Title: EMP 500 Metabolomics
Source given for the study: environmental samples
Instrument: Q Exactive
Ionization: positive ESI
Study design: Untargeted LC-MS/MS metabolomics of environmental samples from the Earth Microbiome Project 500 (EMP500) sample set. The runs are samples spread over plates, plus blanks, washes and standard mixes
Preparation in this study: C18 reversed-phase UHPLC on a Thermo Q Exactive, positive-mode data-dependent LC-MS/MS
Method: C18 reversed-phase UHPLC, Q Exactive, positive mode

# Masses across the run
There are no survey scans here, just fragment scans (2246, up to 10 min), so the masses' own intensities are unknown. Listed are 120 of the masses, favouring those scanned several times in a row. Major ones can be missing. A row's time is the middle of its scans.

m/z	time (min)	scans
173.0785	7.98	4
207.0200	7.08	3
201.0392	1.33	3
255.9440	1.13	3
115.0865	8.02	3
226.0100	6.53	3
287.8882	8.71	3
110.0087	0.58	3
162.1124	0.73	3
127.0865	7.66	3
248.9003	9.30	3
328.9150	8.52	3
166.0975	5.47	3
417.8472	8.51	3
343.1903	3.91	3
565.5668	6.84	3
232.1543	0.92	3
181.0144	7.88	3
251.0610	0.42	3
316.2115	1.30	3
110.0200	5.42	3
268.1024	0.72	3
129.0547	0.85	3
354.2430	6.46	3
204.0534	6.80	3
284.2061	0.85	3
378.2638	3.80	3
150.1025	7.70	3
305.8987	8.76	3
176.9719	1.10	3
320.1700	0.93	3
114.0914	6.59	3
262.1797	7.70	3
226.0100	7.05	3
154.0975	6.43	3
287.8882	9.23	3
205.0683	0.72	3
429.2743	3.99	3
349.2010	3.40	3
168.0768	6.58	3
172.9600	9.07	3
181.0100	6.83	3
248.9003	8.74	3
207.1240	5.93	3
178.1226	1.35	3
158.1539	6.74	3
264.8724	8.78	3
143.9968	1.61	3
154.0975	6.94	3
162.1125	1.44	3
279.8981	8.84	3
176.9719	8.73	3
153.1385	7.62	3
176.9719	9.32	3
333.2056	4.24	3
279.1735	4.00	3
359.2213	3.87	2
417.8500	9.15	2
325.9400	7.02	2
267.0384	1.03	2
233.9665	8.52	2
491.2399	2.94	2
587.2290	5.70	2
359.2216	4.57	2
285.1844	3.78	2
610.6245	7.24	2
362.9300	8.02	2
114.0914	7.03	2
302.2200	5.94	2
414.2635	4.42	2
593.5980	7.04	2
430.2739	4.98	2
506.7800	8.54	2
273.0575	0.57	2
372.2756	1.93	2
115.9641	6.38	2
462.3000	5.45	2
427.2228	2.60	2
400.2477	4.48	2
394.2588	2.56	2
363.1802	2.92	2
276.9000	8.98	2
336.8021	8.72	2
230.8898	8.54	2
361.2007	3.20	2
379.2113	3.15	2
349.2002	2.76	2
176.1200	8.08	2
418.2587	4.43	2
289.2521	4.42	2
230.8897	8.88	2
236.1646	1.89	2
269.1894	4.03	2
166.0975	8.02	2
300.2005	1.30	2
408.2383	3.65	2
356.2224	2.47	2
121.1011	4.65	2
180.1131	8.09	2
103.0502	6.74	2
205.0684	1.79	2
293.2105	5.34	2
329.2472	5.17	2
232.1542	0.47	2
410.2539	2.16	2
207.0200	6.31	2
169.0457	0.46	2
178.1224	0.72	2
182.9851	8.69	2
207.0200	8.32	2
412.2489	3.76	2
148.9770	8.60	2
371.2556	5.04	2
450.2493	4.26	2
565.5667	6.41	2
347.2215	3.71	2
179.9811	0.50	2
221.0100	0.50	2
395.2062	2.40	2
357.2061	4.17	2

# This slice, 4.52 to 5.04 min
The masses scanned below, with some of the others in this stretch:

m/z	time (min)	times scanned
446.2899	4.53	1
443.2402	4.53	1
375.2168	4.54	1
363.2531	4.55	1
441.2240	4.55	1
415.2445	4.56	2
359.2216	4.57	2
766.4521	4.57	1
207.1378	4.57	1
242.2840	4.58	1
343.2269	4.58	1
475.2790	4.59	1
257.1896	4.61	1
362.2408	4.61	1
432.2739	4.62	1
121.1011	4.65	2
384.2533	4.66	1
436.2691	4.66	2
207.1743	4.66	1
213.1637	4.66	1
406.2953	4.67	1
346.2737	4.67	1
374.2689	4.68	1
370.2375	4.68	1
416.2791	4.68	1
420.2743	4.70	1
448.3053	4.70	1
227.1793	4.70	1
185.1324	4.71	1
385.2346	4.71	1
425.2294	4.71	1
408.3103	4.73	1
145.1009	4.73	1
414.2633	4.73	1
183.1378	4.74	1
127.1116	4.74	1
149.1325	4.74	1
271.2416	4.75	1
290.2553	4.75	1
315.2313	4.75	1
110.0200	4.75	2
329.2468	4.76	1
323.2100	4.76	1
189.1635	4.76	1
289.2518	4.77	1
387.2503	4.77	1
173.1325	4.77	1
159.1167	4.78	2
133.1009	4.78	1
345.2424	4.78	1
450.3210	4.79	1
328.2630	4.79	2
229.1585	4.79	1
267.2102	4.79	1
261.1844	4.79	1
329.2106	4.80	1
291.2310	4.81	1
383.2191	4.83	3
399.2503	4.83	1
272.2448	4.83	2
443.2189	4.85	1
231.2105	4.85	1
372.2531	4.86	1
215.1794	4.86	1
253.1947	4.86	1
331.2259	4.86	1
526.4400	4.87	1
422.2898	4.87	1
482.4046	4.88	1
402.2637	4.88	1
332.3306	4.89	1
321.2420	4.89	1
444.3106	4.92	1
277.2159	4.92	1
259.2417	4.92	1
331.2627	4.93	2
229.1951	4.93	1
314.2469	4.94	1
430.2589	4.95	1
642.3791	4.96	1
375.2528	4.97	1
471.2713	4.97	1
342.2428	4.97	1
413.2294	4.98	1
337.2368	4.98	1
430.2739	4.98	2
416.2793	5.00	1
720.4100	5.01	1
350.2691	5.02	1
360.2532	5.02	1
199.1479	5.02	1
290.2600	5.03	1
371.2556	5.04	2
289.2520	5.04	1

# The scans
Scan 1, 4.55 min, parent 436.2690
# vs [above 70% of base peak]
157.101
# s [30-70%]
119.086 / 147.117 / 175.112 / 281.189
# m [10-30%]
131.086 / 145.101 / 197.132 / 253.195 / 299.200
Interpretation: Ion C24H38NO6+, likely [M+NH4]+ of C24H34O6; structure open. (p = 1.00). Class: Prenol lipids.
Assigned peaks: 119.086 C9H11+; 147.117 C11H15+; 157.101 C12H13+; 175.112 C12H15O+; 197.132 C15H17+; 253.195 C19H25+; 299.200 C20H27O2+

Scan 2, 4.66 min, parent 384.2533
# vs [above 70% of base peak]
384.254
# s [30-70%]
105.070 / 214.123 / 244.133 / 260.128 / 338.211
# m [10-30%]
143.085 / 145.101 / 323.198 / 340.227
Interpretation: Best ion formula, uncertain: C24H34NO3+. (p = 0.81).
Assigned peaks: 105.070 C8H9+; 143.085 C11H11+; 214.123 C14H16NO+; 244.133 C15H18NO2+; 260.128 C15H18NO3+; 338.211 C22H28NO2+ (loss of C2H6O); 340.227 C22H30NO2+ (loss of C2H4O); 384.254 precursor

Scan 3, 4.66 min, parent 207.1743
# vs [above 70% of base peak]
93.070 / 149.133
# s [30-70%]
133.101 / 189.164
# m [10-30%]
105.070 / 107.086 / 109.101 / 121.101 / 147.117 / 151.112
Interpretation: The ion is C14H23O+. (p = 1.00).
Structure candidates for C14H22O [M+H]+, most likely first: alpha-Irone, CC(=O)C=CC1C(C)=CCC(C)C1(C)C: 0.10; none of these: 0.90
Assigned peaks: 93.070 C7H9+; 105.070 C8H9+; 107.086 C8H11+; 109.101 C8H13+ (loss of C6H10O); 121.101 C9H13+ (loss of C5H10O); 133.101 C10H13+ (loss of C4H10O); 147.117 C11H15+ (loss of C3H8O); 149.133 C11H17+ (loss of C3H6O); 151.112 C10H15O+ (loss of C4H8); 189.164 C14H21+ (loss of H2O)

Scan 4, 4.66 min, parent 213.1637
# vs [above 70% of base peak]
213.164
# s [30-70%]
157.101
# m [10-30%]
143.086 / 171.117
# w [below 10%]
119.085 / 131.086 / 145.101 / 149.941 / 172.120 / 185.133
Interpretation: The ion is C16H21+. (p = 1.00).
Structure candidates for C16H22O [M+H-H2O]+, most likely first: 1,4a-dimethyl-2,3,4,9,10,10a-hexahydrophenanthren-1-ol, CC1(O)CCCC2(C)c3ccccc3CCC12: 0.13; 1,1,4a-trimethyl-3,4,9,9a-tetrahydro-2H-fluoren-9-ol, CC1(C)CCCC2(C)c3ccccc3C(O)C12: 0.07; 2,4a-dimethyl-1,3,4,9,10,10a-hexahydrophenanthren-2-ol, CC1(O)CCC2(C)c3ccccc3CCC2C1: 0.05; none of these: 0.75
Assigned peaks: 119.085 C9H11+ (loss of C7H10); 143.086 C11H11+ (loss of C5H10); 157.101 C12H13+ (loss of C4H8); 171.117 C13H15+ (loss of C3H6); 185.133 C14H17+ (loss of C2H4); 213.164 precursor

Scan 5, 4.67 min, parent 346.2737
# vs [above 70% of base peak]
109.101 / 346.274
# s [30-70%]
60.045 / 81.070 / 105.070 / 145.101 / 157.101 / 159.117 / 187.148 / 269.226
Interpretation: Ion C22H36NO2+, likely [M+H]+ of C22H35NO2; structure open. (p = 0.73).
Structure candidates for C22H35NO2 [M+H]+, most likely first: Himbacine, CC1OC(=O)C2CC3CCCCC3C(C=CC3CCCC(C)N3C)C12: 0.19; C=C(C1C2CCCCC2CC2C(=O)OC(C)C21)C1CCCC(C)N1C: 0.06; none of these: 0.75
Assigned peaks: 60.045 C2H6NO+; 81.070 C6H9+; 105.070 C8H9+; 109.101 C8H13+; 157.101 C12H13+; 159.117 C12H15+; 187.148 C14H19+; 269.226 C20H29+ (loss of C2H7NO2); 346.274 precursor

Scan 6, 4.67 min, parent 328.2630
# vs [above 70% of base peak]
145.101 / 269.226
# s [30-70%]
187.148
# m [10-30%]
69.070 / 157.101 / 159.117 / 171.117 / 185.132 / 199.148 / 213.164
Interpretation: The ion is C22H34NO+. Another ion of the same compound would help confirm this. (p = 0.98).
Assigned peaks: 69.070 C5H9+; 157.101 C12H13+; 159.117 C12H15+; 171.117 C13H15+; 185.132 C14H17+; 187.148 C14H19+; 199.148 C15H19+; 213.164 C16H21+; 269.226 C20H29+ (loss of C2H5NO)

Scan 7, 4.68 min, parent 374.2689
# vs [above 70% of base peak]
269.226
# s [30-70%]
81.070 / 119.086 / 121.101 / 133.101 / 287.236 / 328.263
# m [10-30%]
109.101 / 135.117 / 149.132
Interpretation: The ion is C23H36NO3+. (p = 1.00).
Assigned peaks: 81.070 C6H9+; 109.101 C8H13+; 119.086 C9H11+; 121.101 C9H13+; 133.101 C10H13+; 135.117 C10H15+; 149.132 C11H17+; 269.226 C20H29+; 287.236 C20H31O+ (loss of C3H5NO2); 328.263 C22H34NO+ (loss of CH2O2)

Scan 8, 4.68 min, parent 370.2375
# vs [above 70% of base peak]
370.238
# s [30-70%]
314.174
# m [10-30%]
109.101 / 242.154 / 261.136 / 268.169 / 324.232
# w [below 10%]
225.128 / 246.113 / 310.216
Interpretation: Best ion formula, uncertain: C23H32NO3+. (p = 0.77).
Assigned peaks: 109.101 C8H13+; 225.128 C16H17O+; 242.154 C16H20NO+; 246.113 C14H16NO3+; 261.136 C15H19NO3+•; 268.169 C18H22NO+; 310.216 C21H28NO+ (loss of C2H4O2); 314.174 C19H24NO3+ (loss of C4H8); 324.232 C22H30NO+ (loss of CH2O2); 370.238 precursor

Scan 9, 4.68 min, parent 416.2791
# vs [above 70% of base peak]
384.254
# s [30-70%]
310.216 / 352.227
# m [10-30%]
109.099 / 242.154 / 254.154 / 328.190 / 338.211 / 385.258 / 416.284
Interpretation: Ion C25H38NO4+, likely [M+H]+ of C25H37NO4; structure open. (p = 0.88).
Assigned peaks: 242.154 C16H20NO+; 254.154 C17H20NO+; 310.216 C21H28NO+; 328.190 C20H26NO3+ (loss of C5H12O); 338.211 C22H28NO2+; 352.227 C23H30NO2+; 384.254 C24H34NO3+ (loss of CH4O); 416.284 precursor

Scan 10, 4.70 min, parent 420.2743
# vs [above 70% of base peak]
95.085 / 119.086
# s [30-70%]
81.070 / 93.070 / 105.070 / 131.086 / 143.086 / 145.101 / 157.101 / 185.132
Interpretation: Ion C24H38NO5+, likely [M+NH4]+ of C24H34O5; structure open. (p = 0.98). Class: Prenol lipids.
Assigned peaks: 81.070 C6H9+; 93.070 C7H9+; 95.085 C7H11+; 105.070 C8H9+; 119.086 C9H11+; 143.086 C11H11+; 157.101 C12H13+; 185.132 C14H17+

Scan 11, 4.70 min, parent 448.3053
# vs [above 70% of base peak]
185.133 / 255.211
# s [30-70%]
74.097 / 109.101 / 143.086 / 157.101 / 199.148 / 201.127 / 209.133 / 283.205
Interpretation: The ion is C26H42NO5+. (p = 1.00). Class: Prenol lipids.
Assigned peaks: 109.101 C8H13+; 143.086 C11H11+; 157.101 C12H13+; 185.133 C14H17+; 199.148 C15H19+; 201.127 C14H17O+; 209.133 C16H17+; 255.211 C19H27+; 283.205 C20H27O+

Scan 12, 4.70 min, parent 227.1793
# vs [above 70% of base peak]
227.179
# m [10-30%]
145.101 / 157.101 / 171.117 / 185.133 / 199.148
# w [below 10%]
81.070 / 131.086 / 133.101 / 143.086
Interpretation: The ion is C17H23+. (p = 1.00).
Assigned peaks: 81.070 C6H9+; 133.101 C10H13+ (loss of C7H10); 143.086 C11H11+ (loss of C6H12); 157.101 C12H13+ (loss of C5H10); 171.117 C13H15+ (loss of C4H8); 185.133 C14H17+ (loss of C3H6); 199.148 C15H19+ (loss of C2H4); 227.179 precursor

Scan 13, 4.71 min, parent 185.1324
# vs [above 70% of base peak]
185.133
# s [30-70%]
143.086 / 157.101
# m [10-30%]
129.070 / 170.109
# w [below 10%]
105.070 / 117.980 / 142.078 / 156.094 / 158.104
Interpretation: The ion is C14H17+. (p = 1.00).
Assigned peaks: 105.070 C8H9+ (loss of C6H8); 129.070 C10H9+ (loss of C4H8); 142.078 C11H10+•; 143.086 C11H11+ (loss of C3H6); 156.094 C12H12+•; 157.101 C12H13+ (loss of C2H4); 170.109 C13H14+•; 185.133 precursor

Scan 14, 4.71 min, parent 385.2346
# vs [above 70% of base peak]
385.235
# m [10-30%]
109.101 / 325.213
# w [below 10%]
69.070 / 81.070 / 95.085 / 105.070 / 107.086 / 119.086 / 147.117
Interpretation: Best ion formula, uncertain: C22H34NaO4+. (p = 0.70).
Assigned peaks: 69.070 C5H9+; 81.070 C6H9+; 95.085 C7H11+; 105.070 C8H9+; 107.086 C8H11+; 109.101 C8H13+; 119.086 C9H11+; 147.117 C11H15+; 325.213 C20H30NaO2+ (loss of C2H4O2); 385.235 precursor

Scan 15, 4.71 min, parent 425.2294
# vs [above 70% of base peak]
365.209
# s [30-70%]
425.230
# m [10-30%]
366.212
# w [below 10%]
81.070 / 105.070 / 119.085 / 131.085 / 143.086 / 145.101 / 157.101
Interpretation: Elutes with scan 10, and the two masses fit one molecule, C24H34O5, as [M+NH4]+ there and [M+Na]+ here. So this ion is probably C24H34NaO5+.
Assigned peaks: 81.070 C6H9+; 105.070 C8H9+; 119.085 C9H11+; 143.086 C11H11+; 157.101 C12H13+; 365.209 C22H30NaO3+ (loss of C2H4O2); 425.230 precursor

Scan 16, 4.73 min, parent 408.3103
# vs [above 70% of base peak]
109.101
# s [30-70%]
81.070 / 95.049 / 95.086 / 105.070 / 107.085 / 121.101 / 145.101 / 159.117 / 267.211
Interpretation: The ion is C24H42NO4+. This scan alone may not settle the call. (p = 0.90).
Assigned peaks: 81.070 C6H9+; 95.049 C6H7O+; 95.086 C7H11+; 105.070 C8H9+; 107.085 C8H11+; 109.101 C8H13+; 121.101 C9H13+; 159.117 C12H15+

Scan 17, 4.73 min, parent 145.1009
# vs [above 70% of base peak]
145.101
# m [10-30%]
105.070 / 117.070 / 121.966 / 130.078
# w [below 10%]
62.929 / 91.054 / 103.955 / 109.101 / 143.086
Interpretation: The ion is C11H13+. (p = 1.00).
Assigned peaks: 91.054 C7H7+ (loss of C4H6); 105.070 C8H9+ (loss of C3H4); 117.070 C9H9+ (loss of C2H4); 130.078 C10H10+•

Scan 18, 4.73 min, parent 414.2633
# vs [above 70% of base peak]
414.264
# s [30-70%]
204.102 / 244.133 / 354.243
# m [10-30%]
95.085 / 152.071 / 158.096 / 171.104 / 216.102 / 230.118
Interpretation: Best ion formula, uncertain: C25H36NO4+. (p = 0.78).
Structure candidates for C25H35NO4 [M+H]+, most likely first: spongidine B, CC(=O)OCC1(C)CCCC2(C)C1CCC1(C)c3cc[n+](CC(=O)[O-])cc3CCC12: 0.17; COC(=O)C1(C)CCCC2(C)C1CCC13C=C(C(C)C)C(CC21)C1C(=O)NC(=O)C13: 0.10; none of these: 0.73
Assigned peaks: 95.085 C7H11+; 152.071 C8H10NO2+; 158.096 C11H12N+; 171.104 C12H13N+•; 204.102 C12H14NO2+; 216.102 C13H14NO2+; 230.118 C14H16NO2+; 244.133 C15H18NO2+; 354.243 C23H32NO2+ (loss of C2H4O2); 414.264 precursor

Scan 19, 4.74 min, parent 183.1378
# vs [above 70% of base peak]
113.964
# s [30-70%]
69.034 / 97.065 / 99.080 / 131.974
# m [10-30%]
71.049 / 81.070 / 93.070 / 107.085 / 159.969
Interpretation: Ion C11H19O2+, likely [M+H]+ of C11H18O2; structure open. (p = 0.92).
Assigned peaks: 69.034 C4H5O+; 71.049 C4H7O+; 81.070 C6H9+; 93.070 C7H9+ (loss of C4H10O2); 97.065 C6H9O+ (loss of C5H10O); 99.080 C6H11O+ (loss of C5H8O); 107.085 C8H11+ (loss of C3H8O2)

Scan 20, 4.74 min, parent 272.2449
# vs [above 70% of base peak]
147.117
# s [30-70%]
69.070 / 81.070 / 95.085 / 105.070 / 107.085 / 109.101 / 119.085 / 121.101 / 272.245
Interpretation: Best ion formula, uncertain: C20H31+. The selected precursor is its M+1 isotope peak. (p = 0.78)

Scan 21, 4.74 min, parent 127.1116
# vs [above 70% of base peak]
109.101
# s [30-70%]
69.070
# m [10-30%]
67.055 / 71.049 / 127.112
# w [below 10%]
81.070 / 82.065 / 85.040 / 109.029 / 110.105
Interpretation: The ion is C8H15O+. (p = 1.00).
Assigned peaks: 67.055 C5H7+ (loss of C3H8O); 69.070 C5H9+ (loss of C3H6O); 71.049 C4H7O+ (loss of C4H8); 81.070 C6H9+ (loss of C2H6O); 109.101 C8H13+ (loss of H2O); 127.112 precursor

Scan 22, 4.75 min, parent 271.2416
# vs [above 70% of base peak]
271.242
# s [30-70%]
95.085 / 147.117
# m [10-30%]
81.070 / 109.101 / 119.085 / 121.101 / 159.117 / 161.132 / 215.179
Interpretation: The ion is C20H31+. (p = 1.00).
Assigned peaks: 81.070 C6H9+; 95.085 C7H11+; 109.101 C8H13+; 119.085 C9H11+; 121.101 C9H13+; 147.117 C11H15+; 159.117 C12H15+; 161.132 C12H17+; 215.179 C16H23+ (loss of C4H8); 271.242 precursor

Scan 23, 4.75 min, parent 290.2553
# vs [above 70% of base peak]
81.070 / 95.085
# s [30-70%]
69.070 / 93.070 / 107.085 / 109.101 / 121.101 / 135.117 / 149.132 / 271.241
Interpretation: Ion C20H33O+, likely [M+H-H2O]+ of C20H34O2; structure open. The selected precursor is its M+1 isotope peak. (p = 0.74)

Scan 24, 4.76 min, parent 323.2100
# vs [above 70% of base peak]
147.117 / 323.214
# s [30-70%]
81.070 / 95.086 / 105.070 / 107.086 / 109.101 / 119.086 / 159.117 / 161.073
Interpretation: Low-mass fragments fit 159.117 C12H15+, 147.117 C11H15+, 119.086 C9H11+, 109.101 C8H13+, 107.086 C8H11+, 105.070 C8H9+, 95.086 C7H11+, 81.070 C6H9+.

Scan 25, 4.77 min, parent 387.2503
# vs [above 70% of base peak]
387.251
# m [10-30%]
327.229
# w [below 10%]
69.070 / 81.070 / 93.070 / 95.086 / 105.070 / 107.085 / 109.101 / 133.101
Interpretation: Ion C22H36NaO4+, likely [M+Na]+ of C22H36O4; structure open. (p = 0.99).
Assigned peaks: 69.070 C5H9+; 81.070 C6H9+; 93.070 C7H9+; 95.086 C7H11+; 105.070 C8H9+; 107.085 C8H11+; 109.101 C8H13+; 133.101 C10H13+; 327.229 C20H32NaO2+ (loss of C2H4O2); 387.251 precursor

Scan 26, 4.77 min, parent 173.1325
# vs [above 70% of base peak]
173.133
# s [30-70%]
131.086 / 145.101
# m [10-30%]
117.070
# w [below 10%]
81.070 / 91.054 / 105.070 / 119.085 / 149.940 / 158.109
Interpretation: The ion is C13H17+. (p = 1.00).
Assigned peaks: 81.070 C6H9+ (loss of C7H8); 91.054 C7H7+ (loss of C6H10); 105.070 C8H9+ (loss of C5H8); 117.070 C9H9+ (loss of C4H8); 119.085 C9H11+ (loss of C4H6); 158.109 C12H14+•; 173.133 precursor

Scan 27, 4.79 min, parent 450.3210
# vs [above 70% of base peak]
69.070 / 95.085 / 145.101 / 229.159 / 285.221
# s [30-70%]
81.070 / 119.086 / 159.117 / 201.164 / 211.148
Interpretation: Ion C26H44NO5+, likely [M+NH4]+ of C26H40O5; structure open. (p = 0.99).
Assigned peaks: 69.070 C5H9+; 81.070 C6H9+; 95.085 C7H11+; 119.086 C9H11+; 159.117 C12H15+; 201.164 C15H21+; 211.148 C16H19+; 229.159 C16H21O+; 285.221 C20H29O+

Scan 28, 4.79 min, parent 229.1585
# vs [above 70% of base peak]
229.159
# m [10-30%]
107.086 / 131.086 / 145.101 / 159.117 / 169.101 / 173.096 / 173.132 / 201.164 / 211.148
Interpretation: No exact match. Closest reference: 8a-methyl-3,5-dimethylidene-dodecahydronaphtho[2,3-b]furan-2-one, C=C1C(=O)OC2CC3(C)CCCC(=C)C3CC12 ([M+H-H2O]+ 215.1430), shifted by +14.0157 (+CH2). Ion formula C16H21O+. Suggests one more CH2 (methylated form or homolog). The formula is firmer than the structure.
Assigned peaks: 107.086 C8H11+; 159.117 C12H15+ (loss of C4H6O); 169.101 C13H13+ (loss of C3H8O); 173.096 C12H13O+ (loss of C4H8); 173.132 C13H17+ (loss of C3H4O); 201.164 C15H21+ (loss of CO); 211.148 C16H19+ (loss of H2O); 229.159 precursor

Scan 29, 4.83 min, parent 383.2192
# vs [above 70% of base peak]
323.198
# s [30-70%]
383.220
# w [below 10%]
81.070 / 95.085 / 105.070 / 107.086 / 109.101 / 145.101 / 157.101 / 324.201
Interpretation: Ion C22H32NaO4+, likely [M+Na]+ of C22H32O4; structure open. (p = 0.97). Class: Prenol lipids.
Assigned peaks: 81.070 C6H9+; 95.085 C7H11+; 105.070 C8H9+; 107.086 C8H11+; 109.101 C8H13+; 157.101 C12H13+; 323.198 C20H28NaO2+ (loss of C2H4O2); 383.220 precursor

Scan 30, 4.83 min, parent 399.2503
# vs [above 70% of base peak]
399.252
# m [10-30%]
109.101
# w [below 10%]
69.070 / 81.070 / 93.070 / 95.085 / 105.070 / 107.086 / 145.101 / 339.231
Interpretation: Precursor loses C2H4O2 to 339.231. Low-mass fragments fit 109.101 C8H13+, 107.086 C8H11+, 105.070 C8H9+, 95.085 C7H11+, 93.070 C7H9+, 81.070 C6H9+, 69.070 C5H9+.

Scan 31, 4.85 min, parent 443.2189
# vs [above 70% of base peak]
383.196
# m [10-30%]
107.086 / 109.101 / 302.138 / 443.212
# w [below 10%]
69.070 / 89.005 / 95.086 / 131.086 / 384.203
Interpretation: Low-mass fragments fit 109.101 C8H13+, 107.086 C8H11+, 95.086 C7H11+, 69.070 C5H9+. Candidate ion formulas, none certain: C24H31N2O6+ 0.09.

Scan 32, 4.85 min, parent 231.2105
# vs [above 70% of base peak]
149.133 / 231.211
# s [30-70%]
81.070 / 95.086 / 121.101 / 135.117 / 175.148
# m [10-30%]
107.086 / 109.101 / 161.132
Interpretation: The ion is C17H27+. (p = 1.00).
Assigned peaks: 81.070 C6H9+; 95.086 C7H11+; 107.086 C8H11+; 109.101 C8H13+; 121.101 C9H13+; 135.117 C10H15+ (loss of C7H12); 149.133 C11H17+ (loss of C6H10); 161.132 C12H17+ (loss of C5H10); 175.148 C13H19+ (loss of C4H8); 231.211 precursor

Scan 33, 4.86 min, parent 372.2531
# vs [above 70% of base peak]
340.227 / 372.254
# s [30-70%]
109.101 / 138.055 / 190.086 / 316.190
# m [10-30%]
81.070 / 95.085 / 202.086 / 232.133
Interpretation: Ion C23H34NO3+, likely [M+H]+ of C23H33NO3; structure open. (p = 0.92).
Assigned peaks: 81.070 C6H9+; 95.085 C7H11+; 109.101 C8H13+; 138.055 C7H8NO2+; 190.086 C11H12NO2+; 202.086 C12H12NO2+; 232.133 C14H18NO2+; 316.190 C19H26NO3+ (loss of C4H8); 340.227 C22H30NO2+ (loss of CH4O); 372.254 precursor

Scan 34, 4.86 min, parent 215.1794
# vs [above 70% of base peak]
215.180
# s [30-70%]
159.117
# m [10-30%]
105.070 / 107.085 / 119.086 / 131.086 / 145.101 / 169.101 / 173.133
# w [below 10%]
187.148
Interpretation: The ion is C16H23+. (p = 1.00).
Assigned peaks: 105.070 C8H9+; 107.085 C8H11+; 119.086 C9H11+ (loss of C7H12); 159.117 C12H15+ (loss of C4H8); 173.133 C13H17+ (loss of C3H6); 187.148 C14H19+ (loss of C2H4); 215.180 precursor

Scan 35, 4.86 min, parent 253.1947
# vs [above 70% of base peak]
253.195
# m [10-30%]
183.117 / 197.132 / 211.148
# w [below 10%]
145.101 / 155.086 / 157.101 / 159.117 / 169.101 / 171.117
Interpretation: The ion is C19H25+. (p = 1.00).
Assigned peaks: 155.086 C12H11+ (loss of C7H14); 157.101 C12H13+ (loss of C7H12); 159.117 C12H15+ (loss of C7H10); 169.101 C13H13+ (loss of C6H12); 171.117 C13H15+ (loss of C6H10); 183.117 C14H15+ (loss of C5H10); 197.132 C15H17+ (loss of C4H8); 211.148 C16H19+ (loss of C3H6); 253.195 precursor

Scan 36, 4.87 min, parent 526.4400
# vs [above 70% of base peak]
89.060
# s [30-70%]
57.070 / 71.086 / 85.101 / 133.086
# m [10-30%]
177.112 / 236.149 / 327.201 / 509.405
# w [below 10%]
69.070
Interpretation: Low-mass fragments fit 133.086 C6H13O3+, 89.060 C4H9O2+, 85.101 C6H13+, 71.086 C5H11+, 69.070 C5H9+, 57.070 C4H9+. Often a marker: 133.086 (polyethylene glycol unit), 89.060 (polyethylene glycol unit); isomers are possible.

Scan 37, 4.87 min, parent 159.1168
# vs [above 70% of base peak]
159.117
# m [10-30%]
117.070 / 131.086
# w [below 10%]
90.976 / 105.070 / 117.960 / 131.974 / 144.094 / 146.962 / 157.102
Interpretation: The ion is C12H15+. (p = 1.00).
Structure candidates for C12H16O [M+H-H2O]+, most likely first: 4,6-dimethyl-1,2,3,4-tetrahydronaphthalen-1-ol, Cc1ccc2c(c1)C(C)CCC2O: 0.09; 1,6-dimethyl-3,4-dihydro-2H-naphthalen-1-ol, Cc1ccc2c(c1)CCCC2(C)O: 0.09; 4,5-dimethyl-1,2,3,4-tetrahydronaphthalen-1-ol, Cc1cccc2c1C(C)CCC2O: 0.05; 2,2,5-trimethyl-1,3-dihydroinden-1-ol, Cc1ccc2c(c1)CC(C)(C)C2O: 0.03; none of these: 0.74
Assigned peaks: 105.070 C8H9+ (loss of C4H6); 117.070 C9H9+ (loss of C3H6); 144.094 C11H12+•; 159.117 precursor

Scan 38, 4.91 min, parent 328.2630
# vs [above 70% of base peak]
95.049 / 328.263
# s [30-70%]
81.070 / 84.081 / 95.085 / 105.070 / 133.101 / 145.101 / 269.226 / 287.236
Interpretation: The ion is C22H34NO+. (p = 0.91).
Assigned peaks: 81.070 C6H9+; 84.081 C5H10N+; 95.049 C6H7O+; 95.085 C7H11+; 105.070 C8H9+; 133.101 C10H13+; 269.226 C20H29+ (loss of C2H5NO); 287.236 C20H31O+ (loss of C2H3N); 328.263 precursor

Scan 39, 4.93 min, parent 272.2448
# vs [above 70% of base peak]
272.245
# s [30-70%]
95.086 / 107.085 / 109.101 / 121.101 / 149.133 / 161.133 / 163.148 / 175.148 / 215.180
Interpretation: Best ion formula, uncertain: C20H31+. The selected precursor is its M+1 isotope peak. (p = 0.78)

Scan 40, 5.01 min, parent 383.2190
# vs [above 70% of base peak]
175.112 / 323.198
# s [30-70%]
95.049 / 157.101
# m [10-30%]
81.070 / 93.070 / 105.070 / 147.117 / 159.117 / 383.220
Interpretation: Ion C22H32NaO4+, likely [M+Na]+ of C22H32O4; structure open. (p = 0.93). Class: Prenol lipids.
Assigned peaks: 81.070 C6H9+; 93.070 C7H9+; 95.049 C6H7O+; 105.070 C8H9+; 147.117 C11H15+; 157.101 C12H13+; 159.117 C12H15+; 175.112 C12H15O+; 323.198 C20H28NaO2+ (loss of C2H4O2); 383.220 precursor

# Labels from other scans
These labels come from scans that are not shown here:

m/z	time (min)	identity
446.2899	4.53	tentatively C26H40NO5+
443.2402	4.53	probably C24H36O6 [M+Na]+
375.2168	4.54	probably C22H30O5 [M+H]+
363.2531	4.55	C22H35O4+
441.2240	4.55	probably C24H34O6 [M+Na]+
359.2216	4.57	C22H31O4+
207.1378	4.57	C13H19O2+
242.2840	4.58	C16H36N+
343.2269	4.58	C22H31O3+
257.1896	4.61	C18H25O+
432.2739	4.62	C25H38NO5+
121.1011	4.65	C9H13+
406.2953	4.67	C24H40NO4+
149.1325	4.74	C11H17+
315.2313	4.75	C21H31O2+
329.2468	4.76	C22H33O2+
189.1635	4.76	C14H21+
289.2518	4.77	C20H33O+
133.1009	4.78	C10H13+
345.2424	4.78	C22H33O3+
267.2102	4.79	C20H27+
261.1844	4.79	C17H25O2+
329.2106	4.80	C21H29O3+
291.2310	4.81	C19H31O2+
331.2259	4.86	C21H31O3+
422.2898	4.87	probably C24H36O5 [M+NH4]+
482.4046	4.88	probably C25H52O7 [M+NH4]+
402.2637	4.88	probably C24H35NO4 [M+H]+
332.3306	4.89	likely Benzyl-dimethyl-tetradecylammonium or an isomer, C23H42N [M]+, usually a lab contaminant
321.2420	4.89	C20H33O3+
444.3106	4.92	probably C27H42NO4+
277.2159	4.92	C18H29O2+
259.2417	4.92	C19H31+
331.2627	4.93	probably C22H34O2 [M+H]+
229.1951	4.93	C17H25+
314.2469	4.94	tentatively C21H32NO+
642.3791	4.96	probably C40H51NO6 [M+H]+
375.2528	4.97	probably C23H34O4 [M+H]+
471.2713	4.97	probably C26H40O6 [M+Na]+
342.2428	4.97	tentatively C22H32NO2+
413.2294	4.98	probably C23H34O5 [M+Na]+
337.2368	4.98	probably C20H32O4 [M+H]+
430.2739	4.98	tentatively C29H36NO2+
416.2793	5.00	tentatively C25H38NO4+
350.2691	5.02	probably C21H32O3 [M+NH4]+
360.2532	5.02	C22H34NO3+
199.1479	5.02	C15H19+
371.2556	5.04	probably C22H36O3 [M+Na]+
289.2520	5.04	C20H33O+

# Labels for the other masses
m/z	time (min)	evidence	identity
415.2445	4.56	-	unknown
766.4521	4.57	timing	probably [2M+NH4]+ of the molecule that gives 375.2168 (C22H30O5)
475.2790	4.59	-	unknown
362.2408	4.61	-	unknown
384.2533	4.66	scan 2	tentatively C24H34NO3+
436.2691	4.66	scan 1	probably C24H34O6 [M+NH4]+
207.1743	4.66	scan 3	C14H23O+
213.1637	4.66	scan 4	C16H21+
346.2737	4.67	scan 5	probably C22H35NO2 [M+H]+
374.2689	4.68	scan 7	C23H36NO3+
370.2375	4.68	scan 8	tentatively C23H32NO3+
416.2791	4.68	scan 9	probably C25H37NO4 [M+H]+
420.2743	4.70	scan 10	probably C24H34O5 [M+NH4]+
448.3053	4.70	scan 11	C26H42NO5+
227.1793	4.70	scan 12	C17H23+
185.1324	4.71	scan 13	C14H17+
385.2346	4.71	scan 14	tentatively C22H34NaO4+
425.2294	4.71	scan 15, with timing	probably [M+Na]+ of the molecule that gives 420.2743 (C24H34O5)
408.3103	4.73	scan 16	probably C24H42NO4+
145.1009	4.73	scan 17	C11H13+
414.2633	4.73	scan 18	tentatively C25H36NO4+
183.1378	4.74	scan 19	probably C11H18O2 [M+H]+
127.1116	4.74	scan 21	C8H15O+
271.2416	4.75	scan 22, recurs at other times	C20H31+ (perhaps background, or a peak's tail)
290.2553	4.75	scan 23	perhaps an isotope peak of C20H33O+
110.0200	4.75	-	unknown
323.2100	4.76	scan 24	unknown
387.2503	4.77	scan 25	probably C22H36O4 [M+Na]+
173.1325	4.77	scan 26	C13H17+
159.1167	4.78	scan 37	C12H15+
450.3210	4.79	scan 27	probably C26H40O5 [M+NH4]+
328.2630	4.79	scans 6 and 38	probably C22H34NO+
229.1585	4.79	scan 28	C16H21O+
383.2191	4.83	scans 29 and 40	probably C22H32O4 [M+Na]+
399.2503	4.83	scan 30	unknown
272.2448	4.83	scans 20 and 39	perhaps an isotope peak of C20H31+
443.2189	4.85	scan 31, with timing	probably [M+K]+ of the molecule that gives 422.2898 (C24H36O5)
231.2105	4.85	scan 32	C17H27+
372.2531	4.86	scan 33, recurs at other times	probably C23H33NO3 [M+H]+ (perhaps background, or a peak's tail)
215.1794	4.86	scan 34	C16H23+
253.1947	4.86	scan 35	C19H25+
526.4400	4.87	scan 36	unknown
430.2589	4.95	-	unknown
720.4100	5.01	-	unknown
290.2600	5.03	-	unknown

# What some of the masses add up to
- At 4.54 min, 2 masses probably come from one molecule, C22H30O5: 375.2168 [M+H]+ and 766.4521 [2M+NH4]+.
- At 4.70 min, 2 masses probably come from one molecule, C24H34O5: 420.2743 [M+NH4]+ and 425.2294 [M+Na]+.
- At 4.87 min, 2 masses probably come from one molecule, C24H36O5: 422.2898 [M+NH4]+ and 443.2189 [M+K]+.